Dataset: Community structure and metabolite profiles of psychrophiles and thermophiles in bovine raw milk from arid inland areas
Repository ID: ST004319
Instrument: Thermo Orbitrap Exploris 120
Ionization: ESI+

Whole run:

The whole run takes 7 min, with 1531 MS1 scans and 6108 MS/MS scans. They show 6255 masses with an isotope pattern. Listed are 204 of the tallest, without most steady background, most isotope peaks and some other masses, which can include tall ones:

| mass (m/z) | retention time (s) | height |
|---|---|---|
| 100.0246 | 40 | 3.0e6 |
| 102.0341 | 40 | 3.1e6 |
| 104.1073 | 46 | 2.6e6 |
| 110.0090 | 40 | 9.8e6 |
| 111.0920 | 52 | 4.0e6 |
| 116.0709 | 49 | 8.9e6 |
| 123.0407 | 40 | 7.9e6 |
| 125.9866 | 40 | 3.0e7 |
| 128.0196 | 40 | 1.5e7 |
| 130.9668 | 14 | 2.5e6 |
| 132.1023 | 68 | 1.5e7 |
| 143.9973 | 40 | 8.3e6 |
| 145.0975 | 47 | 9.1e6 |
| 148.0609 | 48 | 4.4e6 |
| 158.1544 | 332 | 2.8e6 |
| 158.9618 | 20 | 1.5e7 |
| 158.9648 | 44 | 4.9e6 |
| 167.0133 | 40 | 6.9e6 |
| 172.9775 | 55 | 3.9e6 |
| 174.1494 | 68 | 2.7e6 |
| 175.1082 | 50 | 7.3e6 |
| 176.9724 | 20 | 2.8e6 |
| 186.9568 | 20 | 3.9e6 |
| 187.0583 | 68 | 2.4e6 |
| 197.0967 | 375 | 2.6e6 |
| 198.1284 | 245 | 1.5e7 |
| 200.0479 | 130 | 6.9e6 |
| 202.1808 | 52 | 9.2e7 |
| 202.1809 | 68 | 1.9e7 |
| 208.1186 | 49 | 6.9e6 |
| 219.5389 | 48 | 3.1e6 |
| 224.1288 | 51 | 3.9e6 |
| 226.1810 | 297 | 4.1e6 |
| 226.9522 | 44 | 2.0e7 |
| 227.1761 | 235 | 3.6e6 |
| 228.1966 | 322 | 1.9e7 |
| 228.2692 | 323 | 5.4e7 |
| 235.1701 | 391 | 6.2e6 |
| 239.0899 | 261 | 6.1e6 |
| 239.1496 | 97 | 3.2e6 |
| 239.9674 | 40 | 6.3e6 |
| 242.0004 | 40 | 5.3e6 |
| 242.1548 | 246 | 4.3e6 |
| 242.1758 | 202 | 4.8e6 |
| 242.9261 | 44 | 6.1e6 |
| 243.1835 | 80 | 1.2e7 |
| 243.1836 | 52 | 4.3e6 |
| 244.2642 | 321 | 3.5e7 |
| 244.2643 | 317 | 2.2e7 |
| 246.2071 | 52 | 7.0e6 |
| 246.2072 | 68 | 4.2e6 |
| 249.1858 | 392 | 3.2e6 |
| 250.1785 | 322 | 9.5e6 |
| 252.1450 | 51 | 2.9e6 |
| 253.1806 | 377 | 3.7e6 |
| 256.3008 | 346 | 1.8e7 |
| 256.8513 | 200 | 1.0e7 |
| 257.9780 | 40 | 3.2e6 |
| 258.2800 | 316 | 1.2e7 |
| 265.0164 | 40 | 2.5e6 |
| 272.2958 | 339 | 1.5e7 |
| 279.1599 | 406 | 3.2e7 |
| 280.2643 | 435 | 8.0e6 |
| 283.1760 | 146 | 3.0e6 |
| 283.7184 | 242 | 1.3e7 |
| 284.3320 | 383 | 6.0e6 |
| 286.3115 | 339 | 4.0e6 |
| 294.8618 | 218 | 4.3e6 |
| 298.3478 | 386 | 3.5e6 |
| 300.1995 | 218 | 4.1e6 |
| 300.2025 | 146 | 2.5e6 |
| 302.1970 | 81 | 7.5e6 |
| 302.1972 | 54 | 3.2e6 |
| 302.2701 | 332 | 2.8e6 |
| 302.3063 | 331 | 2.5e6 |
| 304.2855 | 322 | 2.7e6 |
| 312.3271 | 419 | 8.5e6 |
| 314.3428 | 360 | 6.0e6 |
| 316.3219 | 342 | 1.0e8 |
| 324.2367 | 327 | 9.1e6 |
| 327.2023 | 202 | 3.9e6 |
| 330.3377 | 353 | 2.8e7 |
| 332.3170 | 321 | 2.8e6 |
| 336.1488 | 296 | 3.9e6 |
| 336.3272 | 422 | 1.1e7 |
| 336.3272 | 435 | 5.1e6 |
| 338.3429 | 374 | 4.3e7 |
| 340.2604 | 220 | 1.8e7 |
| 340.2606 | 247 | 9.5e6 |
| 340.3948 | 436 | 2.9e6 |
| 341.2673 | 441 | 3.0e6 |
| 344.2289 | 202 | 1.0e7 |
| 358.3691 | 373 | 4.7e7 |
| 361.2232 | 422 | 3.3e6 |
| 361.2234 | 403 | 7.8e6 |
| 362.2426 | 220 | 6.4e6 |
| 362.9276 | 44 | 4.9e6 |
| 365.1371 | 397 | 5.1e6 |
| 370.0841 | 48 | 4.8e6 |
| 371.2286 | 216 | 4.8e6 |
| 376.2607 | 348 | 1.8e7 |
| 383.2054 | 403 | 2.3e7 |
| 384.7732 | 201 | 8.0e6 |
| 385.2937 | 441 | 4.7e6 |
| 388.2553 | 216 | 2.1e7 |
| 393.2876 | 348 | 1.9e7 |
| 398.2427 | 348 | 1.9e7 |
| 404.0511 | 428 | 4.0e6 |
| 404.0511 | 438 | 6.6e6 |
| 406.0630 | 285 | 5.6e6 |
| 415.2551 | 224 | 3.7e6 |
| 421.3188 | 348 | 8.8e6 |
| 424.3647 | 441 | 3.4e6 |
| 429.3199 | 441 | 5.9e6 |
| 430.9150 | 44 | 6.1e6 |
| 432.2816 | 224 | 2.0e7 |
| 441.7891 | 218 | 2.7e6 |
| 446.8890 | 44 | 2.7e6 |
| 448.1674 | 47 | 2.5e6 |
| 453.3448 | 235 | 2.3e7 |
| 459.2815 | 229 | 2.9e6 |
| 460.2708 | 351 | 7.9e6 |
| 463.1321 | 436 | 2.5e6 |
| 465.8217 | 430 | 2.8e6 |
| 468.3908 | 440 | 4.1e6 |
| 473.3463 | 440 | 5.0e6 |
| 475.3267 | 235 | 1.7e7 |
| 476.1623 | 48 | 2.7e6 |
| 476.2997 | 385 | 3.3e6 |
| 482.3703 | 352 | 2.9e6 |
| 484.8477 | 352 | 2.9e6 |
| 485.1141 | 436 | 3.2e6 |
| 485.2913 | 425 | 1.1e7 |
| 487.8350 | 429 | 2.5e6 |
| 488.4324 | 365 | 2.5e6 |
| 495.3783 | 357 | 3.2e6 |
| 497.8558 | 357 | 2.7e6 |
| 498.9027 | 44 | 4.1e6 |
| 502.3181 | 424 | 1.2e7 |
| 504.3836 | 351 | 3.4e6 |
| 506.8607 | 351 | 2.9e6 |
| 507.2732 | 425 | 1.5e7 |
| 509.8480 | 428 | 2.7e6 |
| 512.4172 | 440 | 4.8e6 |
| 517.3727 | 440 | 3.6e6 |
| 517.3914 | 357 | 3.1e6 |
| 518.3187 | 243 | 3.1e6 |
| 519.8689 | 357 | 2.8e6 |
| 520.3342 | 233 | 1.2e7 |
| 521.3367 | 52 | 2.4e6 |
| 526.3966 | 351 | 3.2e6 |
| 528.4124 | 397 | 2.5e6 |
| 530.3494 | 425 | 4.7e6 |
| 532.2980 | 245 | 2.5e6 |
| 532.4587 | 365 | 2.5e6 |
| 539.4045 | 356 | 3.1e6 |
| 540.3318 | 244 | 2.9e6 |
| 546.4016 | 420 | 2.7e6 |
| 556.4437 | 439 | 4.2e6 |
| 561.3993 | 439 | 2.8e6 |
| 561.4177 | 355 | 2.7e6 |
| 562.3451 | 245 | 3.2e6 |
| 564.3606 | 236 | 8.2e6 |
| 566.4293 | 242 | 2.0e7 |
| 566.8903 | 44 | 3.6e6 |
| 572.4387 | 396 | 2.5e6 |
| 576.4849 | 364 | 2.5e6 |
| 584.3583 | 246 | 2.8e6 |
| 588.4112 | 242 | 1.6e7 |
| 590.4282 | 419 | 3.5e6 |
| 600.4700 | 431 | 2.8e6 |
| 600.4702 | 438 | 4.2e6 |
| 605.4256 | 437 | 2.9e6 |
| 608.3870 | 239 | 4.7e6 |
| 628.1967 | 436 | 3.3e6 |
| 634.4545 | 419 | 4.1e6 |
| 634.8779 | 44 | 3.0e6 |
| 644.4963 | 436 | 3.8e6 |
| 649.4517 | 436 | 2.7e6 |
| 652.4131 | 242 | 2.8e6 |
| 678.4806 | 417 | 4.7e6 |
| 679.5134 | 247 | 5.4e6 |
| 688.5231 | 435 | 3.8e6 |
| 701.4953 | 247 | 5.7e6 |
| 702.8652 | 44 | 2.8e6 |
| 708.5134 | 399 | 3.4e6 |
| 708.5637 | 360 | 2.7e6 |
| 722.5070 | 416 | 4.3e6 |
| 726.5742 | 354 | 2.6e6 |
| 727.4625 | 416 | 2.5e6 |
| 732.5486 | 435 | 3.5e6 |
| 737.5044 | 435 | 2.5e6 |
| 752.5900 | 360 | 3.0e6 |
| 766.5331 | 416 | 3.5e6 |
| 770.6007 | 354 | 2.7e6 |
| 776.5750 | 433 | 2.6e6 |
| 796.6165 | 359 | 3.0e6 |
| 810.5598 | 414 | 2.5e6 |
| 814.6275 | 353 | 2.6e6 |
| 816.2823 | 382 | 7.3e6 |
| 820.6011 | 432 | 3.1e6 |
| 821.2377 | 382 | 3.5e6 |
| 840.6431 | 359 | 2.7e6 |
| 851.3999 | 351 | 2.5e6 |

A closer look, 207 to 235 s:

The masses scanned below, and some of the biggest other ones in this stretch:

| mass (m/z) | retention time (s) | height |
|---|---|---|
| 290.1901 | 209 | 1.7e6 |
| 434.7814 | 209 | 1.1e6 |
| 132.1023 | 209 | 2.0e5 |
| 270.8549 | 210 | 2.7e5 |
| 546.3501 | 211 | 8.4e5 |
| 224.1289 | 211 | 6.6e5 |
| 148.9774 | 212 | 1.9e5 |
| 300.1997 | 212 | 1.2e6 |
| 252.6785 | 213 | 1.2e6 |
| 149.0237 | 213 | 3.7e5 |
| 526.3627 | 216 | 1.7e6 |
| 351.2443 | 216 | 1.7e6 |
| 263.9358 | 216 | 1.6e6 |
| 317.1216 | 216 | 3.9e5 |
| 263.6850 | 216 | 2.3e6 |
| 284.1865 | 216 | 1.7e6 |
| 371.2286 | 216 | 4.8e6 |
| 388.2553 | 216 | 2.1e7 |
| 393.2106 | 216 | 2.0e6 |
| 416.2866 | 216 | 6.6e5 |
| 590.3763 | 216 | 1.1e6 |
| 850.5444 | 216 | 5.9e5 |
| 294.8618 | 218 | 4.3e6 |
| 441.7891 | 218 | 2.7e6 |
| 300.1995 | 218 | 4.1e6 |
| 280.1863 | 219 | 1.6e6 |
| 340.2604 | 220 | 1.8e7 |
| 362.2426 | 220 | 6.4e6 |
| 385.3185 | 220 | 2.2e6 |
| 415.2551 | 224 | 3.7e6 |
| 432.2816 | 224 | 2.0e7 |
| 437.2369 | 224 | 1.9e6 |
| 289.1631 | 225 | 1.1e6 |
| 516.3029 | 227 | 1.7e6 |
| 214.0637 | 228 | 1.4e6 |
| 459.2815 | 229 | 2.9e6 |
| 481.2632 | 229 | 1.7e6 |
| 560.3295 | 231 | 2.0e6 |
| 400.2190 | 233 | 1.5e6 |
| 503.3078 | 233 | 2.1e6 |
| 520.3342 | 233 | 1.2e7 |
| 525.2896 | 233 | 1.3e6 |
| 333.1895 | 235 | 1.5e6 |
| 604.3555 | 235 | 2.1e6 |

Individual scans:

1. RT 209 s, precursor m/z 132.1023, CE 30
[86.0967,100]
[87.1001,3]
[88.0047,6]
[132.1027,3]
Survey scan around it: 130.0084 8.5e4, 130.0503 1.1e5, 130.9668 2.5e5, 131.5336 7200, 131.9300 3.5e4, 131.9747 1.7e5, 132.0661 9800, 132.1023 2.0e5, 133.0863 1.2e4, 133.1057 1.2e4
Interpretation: C6H14NO2+; most likely C6H13NO2 as [M+H]+. No structure assigned. Estimated probability 0.99.
Peak formulas, by exact mass: 86.0967 C5H12N+ (CH2O2 lost) | 132.1027 precursor
Structure candidates for C6H13NO2 [M+H]+, most likely first: Leucine, CC(C)CC(N)C(=O)O: 0.49 | Isoleucine, CCC(C)C(N)C(=O)O: 0.06 | other: 0.45

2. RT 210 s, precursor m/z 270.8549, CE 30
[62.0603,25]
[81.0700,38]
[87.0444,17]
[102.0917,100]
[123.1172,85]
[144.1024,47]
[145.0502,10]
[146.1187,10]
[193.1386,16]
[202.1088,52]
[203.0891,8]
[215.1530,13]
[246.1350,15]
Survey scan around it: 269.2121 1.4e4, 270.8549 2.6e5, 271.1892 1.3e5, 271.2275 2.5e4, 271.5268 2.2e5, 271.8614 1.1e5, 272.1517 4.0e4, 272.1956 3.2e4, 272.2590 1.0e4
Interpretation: Fragments with one fitting formula: 62.0603 C2H8NO+. No confident formula. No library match. The spectrum may be mixed.

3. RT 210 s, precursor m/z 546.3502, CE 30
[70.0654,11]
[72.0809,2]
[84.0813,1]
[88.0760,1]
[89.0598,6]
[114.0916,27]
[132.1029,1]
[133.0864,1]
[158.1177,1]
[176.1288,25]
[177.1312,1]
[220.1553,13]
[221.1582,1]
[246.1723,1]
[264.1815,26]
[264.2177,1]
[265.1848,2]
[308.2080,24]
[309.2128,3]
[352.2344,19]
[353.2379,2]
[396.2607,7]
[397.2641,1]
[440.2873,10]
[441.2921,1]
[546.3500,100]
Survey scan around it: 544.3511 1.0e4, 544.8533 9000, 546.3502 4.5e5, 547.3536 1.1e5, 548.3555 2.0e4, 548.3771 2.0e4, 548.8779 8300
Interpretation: C24H52NO12+; most likely C24H51NO12 as [M+H]+. No structure assigned. Estimated probability 0.72.
Peak formulas, by exact mass: 70.0654 C4H8N+ | 72.0809 C4H10N+ | 84.0813 C5H10N+ | 88.0760 C4H10NO+ | 89.0598 C4H9O2+ | 114.0916 C6H12NO+ | 133.0864 C6H13O3+ | 176.1288 C8H18NO3+ | 220.1553 C10H22NO4+ | 264.1815 C12H26NO5+ | 308.2080 C14H30NO6+ | 352.2344 C16H34NO7+ | 396.2607 C18H38NO8+ | 440.2873 C20H42NO9+ | 546.3500 precursor
Structure candidates for C24H51NO12 [M+H]+, most likely first: OCCOCCOCCOCCOCCOCCNCCOCCOCCOCCOCCOCCO: 0.10 | OCCOCCOCCOCCNCCOCCOCCOCCOCCOCCOCCOCCO: 0.08 | OCCOCCOCCOCCOCCNCCOCCOCCOCCOCCOCCOCCO: 0.05 | other: 0.77

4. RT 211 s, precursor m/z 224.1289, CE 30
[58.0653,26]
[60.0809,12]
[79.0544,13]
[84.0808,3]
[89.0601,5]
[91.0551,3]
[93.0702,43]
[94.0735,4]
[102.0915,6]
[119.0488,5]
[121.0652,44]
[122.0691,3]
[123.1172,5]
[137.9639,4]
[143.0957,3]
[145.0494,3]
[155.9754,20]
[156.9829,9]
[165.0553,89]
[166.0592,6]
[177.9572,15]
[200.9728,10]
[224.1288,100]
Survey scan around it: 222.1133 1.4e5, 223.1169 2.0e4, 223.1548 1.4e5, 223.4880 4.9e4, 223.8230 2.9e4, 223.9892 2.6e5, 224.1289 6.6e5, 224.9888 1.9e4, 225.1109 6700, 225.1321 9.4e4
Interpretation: The ion is C12H18NO3+. Estimated probability 1.00.
Peak formulas, by exact mass: 58.0653 C3H8N+ | 60.0809 C3H10N+ | 79.0544 C6H7+ | 93.0702 C7H9+ | 102.0915 C5H12NO+ | 119.0488 C8H7O+ | 121.0652 C8H9O+ | 123.1172 C9H15+ | 165.0553 C9H9O3+ (C3H9N lost) | 224.1288 precursor

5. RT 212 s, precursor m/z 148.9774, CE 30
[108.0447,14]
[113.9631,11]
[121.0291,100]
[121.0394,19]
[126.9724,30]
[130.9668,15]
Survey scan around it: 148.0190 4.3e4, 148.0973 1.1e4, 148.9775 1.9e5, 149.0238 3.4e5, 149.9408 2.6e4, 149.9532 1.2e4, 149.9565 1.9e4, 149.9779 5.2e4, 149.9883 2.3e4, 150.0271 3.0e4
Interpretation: Reads as iron adduct ion (FeC3H6N2Na+). Estimated probability 0.95. The spectrum may be mixed.

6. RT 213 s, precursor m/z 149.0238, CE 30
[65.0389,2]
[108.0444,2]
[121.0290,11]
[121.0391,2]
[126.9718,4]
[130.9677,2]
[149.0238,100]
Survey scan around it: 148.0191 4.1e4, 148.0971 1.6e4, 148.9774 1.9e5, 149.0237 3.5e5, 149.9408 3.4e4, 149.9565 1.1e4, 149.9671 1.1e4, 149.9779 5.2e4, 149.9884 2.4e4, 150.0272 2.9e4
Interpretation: The ion is C8H5O3+. Estimated probability 1.00.
Peak formulas, by exact mass: 65.0389 C5H5+ (C3O3 lost) | 121.0290 C7H5O2+ (CO lost) | 149.0238 precursor

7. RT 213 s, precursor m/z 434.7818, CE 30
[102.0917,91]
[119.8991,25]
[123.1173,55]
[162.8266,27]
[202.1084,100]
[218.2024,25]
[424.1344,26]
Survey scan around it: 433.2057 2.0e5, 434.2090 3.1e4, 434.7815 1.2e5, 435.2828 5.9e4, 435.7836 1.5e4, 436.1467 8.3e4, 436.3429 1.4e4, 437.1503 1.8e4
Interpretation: Likely multiply charged ion. Another ion of the same compound would help confirm this. Estimated probability 0.90.

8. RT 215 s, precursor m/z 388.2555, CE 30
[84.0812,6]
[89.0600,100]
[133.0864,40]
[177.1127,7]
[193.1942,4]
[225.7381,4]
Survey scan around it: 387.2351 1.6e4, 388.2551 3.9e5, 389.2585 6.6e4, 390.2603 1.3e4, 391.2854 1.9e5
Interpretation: Octaethylene glycol, OCCOCCOCCOCCOCCOCCOCCOCCO; C16H34O9, [M+NH4]+. No standard was run. Estimated probability 0.91. Class: Organooxygen compounds.
Peak formulas, by exact mass: 89.0600 C4H9O2+ | 133.0864 C6H13O3+ | 177.1127 C8H17O4+
Structure candidates for C16H34O9 [M+NH4]+, most likely first: Octaethylene glycol, OCCOCCOCCOCCOCCOCCOCCOCCO: 0.91 | other: 0.09

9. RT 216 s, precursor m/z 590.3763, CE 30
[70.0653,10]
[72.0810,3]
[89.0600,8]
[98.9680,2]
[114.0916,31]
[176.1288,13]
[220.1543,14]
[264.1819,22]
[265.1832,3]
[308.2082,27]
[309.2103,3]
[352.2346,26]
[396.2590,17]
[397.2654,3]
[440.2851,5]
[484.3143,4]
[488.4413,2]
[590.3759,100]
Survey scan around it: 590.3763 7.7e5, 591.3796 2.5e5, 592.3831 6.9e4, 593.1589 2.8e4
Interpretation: Ion formula probably C26H56NO13+. Estimated probability 0.53.
Peak formulas, by exact mass: 70.0653 C4H8N+ | 72.0810 C4H10N+ | 89.0600 C4H9O2+ | 114.0916 C6H12NO+ | 176.1288 C8H18NO3+ | 220.1543 C10H22NO4+ | 264.1819 C12H26NO5+ | 308.2082 C14H30NO6+ | 352.2346 C16H34NO7+ | 484.3143 C22H46NO10+ | 590.3759 precursor
Structure candidates for C26H55NO13 [M+H]+, most likely first: OCCOCCOCCOCCOCCOCCNCCOCCOCCOCCOCCOCCOCCO: 0.06 | NCCOCCOCCOCCOCCOCCOCCOCCOCCOCCOCCOCCOCCO: 0.05 | other: 0.89

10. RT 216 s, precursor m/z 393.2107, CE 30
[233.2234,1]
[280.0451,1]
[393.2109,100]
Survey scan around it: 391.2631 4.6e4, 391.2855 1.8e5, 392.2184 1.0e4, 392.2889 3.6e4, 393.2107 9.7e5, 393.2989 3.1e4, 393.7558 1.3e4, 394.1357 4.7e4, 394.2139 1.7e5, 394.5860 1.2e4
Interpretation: Appears at about the same time as scan 8, and the two masses fit one molecule, C16H34O9, as [M+NH4]+ there and [M+Na]+ here. The ion is then C16H34NaO9+.

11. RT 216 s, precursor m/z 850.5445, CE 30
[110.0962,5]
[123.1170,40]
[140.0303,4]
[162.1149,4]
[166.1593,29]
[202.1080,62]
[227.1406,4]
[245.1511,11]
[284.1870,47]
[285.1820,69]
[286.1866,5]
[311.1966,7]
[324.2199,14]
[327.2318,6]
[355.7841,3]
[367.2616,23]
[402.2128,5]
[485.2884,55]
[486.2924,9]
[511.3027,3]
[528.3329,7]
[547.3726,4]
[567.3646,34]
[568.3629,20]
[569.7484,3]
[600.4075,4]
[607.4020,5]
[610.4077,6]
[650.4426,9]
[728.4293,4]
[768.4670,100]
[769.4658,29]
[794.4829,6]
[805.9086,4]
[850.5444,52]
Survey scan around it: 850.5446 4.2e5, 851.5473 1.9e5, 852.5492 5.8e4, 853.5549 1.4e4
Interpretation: Fragments with one fitting formula: 166.1593 C11H20N+, 123.1170 C9H15+. No confident formula. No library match.

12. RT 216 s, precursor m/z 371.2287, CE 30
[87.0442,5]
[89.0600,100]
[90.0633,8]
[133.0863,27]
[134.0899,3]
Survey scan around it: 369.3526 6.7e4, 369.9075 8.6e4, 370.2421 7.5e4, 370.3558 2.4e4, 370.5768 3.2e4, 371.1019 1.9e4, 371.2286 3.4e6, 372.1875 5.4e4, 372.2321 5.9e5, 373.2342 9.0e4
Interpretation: Comes out with scan 8, and together they fit one molecule, C16H34O9, as [M+NH4]+ there and [M+H]+ here. Octaethylene glycol, OCCOCCOCCOCCOCCOCCOCCOCCO; C16H34O9, [M+H]+. No standard was run. Estimated probability 0.91.
Peak formulas, by exact mass: 87.0442 C4H7O2+ | 89.0600 C4H9O2+ | 133.0863 C6H13O3+
Structure candidates for C16H34O9 [M+H]+, most likely first: Octaethylene glycol, OCCOCCOCCOCCOCCOCCOCCOCCO: 0.91 | other: 0.09

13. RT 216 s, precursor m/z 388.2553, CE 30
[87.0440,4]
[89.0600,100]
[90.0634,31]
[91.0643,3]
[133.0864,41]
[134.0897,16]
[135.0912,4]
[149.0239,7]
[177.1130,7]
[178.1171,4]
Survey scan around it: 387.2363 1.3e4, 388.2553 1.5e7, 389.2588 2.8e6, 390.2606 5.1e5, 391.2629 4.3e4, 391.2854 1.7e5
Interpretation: Likely Octaethylene glycol, OCCOCCOCCOCCOCCOCCOCCOCCO (C16H34O9, [M+NH4]+). Estimated probability 0.78.
Peak formulas, by exact mass: 87.0440 C4H7O2+ | 89.0600 C4H9O2+ | 133.0864 C6H13O3+ | 149.0239 C8H5O3+ | 177.1130 C8H17O4+
Structure candidates for C16H34O9 [M+NH4]+, most likely first: Octaethylene glycol, OCCOCCOCCOCCOCCOCCOCCOCCO: 0.78 | other: 0.22

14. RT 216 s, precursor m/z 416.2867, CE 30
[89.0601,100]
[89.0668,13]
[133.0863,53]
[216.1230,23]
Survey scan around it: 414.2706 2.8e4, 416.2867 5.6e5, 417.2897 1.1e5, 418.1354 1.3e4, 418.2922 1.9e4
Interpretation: Ion formula probably C18H42NO9+. Estimated probability 0.64. Class: Organooxygen compounds.
Peak formulas, by exact mass: 89.0601 C4H9O2+ | 133.0863 C6H13O3+ | 216.1230 C10H18NO4+

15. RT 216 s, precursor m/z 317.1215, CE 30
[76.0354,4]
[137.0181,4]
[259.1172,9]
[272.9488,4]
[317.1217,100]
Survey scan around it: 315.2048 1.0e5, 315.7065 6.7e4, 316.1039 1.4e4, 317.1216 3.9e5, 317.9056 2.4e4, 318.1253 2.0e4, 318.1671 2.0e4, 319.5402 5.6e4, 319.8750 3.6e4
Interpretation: Ion formula probably C12H22NaO8+.

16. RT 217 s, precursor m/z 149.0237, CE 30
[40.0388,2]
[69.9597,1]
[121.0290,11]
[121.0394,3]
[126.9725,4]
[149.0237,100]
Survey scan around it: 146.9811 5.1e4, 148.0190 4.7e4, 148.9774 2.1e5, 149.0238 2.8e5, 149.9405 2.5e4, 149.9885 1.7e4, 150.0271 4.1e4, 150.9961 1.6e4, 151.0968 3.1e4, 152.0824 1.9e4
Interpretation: The ion is C8H5O3+. Possibly formed in the source. Estimated probability 0.93.
Peak formulas, by exact mass: 121.0290 C7H5O2+ (CO lost) | 149.0237 precursor

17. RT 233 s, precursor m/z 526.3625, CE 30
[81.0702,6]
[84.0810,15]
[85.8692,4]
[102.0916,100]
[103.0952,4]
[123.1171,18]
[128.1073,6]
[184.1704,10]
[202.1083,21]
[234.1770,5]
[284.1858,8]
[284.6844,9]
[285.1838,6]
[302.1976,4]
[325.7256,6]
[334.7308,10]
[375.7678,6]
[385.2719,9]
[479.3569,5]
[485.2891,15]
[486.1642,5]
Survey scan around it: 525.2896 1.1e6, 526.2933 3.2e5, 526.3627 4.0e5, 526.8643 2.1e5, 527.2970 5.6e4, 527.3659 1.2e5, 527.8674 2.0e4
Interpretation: Fragments with one fitting formula: 128.1073 C7H14NO+, 123.1171 C9H15+, 102.0916 C5H12NO+, 84.0810 C5H10N+, 81.0702 C6H9+. No confident formula. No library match. The spectrum may be mixed.

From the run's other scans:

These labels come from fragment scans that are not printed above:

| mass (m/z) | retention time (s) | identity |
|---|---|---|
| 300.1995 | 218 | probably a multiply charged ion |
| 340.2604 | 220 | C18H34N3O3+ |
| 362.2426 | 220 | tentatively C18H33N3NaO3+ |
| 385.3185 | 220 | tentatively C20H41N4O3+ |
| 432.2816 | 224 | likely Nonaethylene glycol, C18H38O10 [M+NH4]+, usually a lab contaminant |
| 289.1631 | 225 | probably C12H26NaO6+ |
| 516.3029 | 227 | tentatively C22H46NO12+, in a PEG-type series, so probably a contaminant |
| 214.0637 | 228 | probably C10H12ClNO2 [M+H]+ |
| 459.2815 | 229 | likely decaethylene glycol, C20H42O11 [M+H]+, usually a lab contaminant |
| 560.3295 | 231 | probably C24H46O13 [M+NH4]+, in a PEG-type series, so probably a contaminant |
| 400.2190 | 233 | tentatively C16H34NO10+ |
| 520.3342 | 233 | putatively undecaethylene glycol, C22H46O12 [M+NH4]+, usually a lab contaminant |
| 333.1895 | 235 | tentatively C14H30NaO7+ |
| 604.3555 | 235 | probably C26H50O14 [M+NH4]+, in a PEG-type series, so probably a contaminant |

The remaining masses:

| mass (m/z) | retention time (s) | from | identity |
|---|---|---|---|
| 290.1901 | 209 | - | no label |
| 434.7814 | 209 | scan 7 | probably a multiply charged ion |
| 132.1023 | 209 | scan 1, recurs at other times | probably C6H13NO2 [M+H]+ (perhaps background, or a peak's tail) |
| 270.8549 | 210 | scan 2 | no label |
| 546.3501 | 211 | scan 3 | probably C24H51NO12 [M+H]+, in a PEG-type series, so probably a contaminant |
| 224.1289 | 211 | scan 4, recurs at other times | C12H18NO3+ (perhaps background, or a peak's tail) |
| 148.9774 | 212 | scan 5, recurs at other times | probably an iron adduct ion (perhaps background, or a peak's tail) |
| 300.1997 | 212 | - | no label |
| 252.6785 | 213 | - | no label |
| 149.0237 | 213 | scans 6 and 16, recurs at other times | C8H5O3+ (perhaps background, or a peak's tail) |
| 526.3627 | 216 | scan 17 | no label |
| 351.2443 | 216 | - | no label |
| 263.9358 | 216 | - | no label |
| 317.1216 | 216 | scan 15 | tentatively C12H22NaO8+ |
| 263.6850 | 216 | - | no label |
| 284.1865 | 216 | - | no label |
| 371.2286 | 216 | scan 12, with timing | probably [M+H]+ of the molecule that gives 388.2553 (Octaethylene glycol), usually a lab contaminant |
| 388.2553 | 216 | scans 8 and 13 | Octaethylene glycol, C16H34O9 [M+NH4]+, usually a lab contaminant |
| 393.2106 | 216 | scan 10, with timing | probably [M+Na]+ of the molecule that gives 388.2553 (Octaethylene glycol), usually a lab contaminant |
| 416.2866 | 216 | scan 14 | tentatively C18H42NO9+ |
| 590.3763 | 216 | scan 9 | tentatively C26H56NO13+, in a PEG-type series, so probably a contaminant |
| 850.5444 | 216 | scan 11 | no label |
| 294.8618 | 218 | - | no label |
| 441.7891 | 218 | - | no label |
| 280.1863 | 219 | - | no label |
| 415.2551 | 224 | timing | probably [M+H]+ of the molecule that gives 432.2816 (likely Nonaethylene glycol), usually a lab contaminant |
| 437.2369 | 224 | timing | probably [M+Na]+ of the molecule that gives 432.2816 (likely Nonaethylene glycol), usually a lab contaminant |
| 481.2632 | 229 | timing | probably [M+Na]+ of the molecule that gives 459.2815 (likely decaethylene glycol), usually a lab contaminant |
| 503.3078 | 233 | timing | probably [M+H]+ of the molecule that gives 520.3342 (putatively undecaethylene glycol), usually a lab contaminant |
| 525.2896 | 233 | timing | probably [M+Na]+ of the molecule that gives 520.3342 (putatively undecaethylene glycol), usually a lab contaminant |

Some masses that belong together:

- At 216 s, 3 masses probably come from one molecule, Octaethylene glycol (C16H34O9), usually a lab contaminant: 388.2553 [M+NH4]+, 371.2286 [M+H]+ and 393.2106 [M+Na]+.
- At 224 s, 3 masses probably come from one molecule, likely Nonaethylene glycol (C18H38O10), usually a lab contaminant: 432.2816 [M+NH4]+, 415.2551 [M+H]+ and 437.2369 [M+Na]+.
- At 229 s, 2 masses probably come from one molecule, likely decaethylene glycol (C20H42O11), usually a lab contaminant: 459.2815 [M+H]+ and 481.2632 [M+Na]+.
- At 233 s, 3 masses probably come from one molecule, putatively undecaethylene glycol (C22H46O12), usually a lab contaminant: 520.3342 [M+NH4]+, 503.3078 [M+H]+ and 525.2896 [M+Na]+.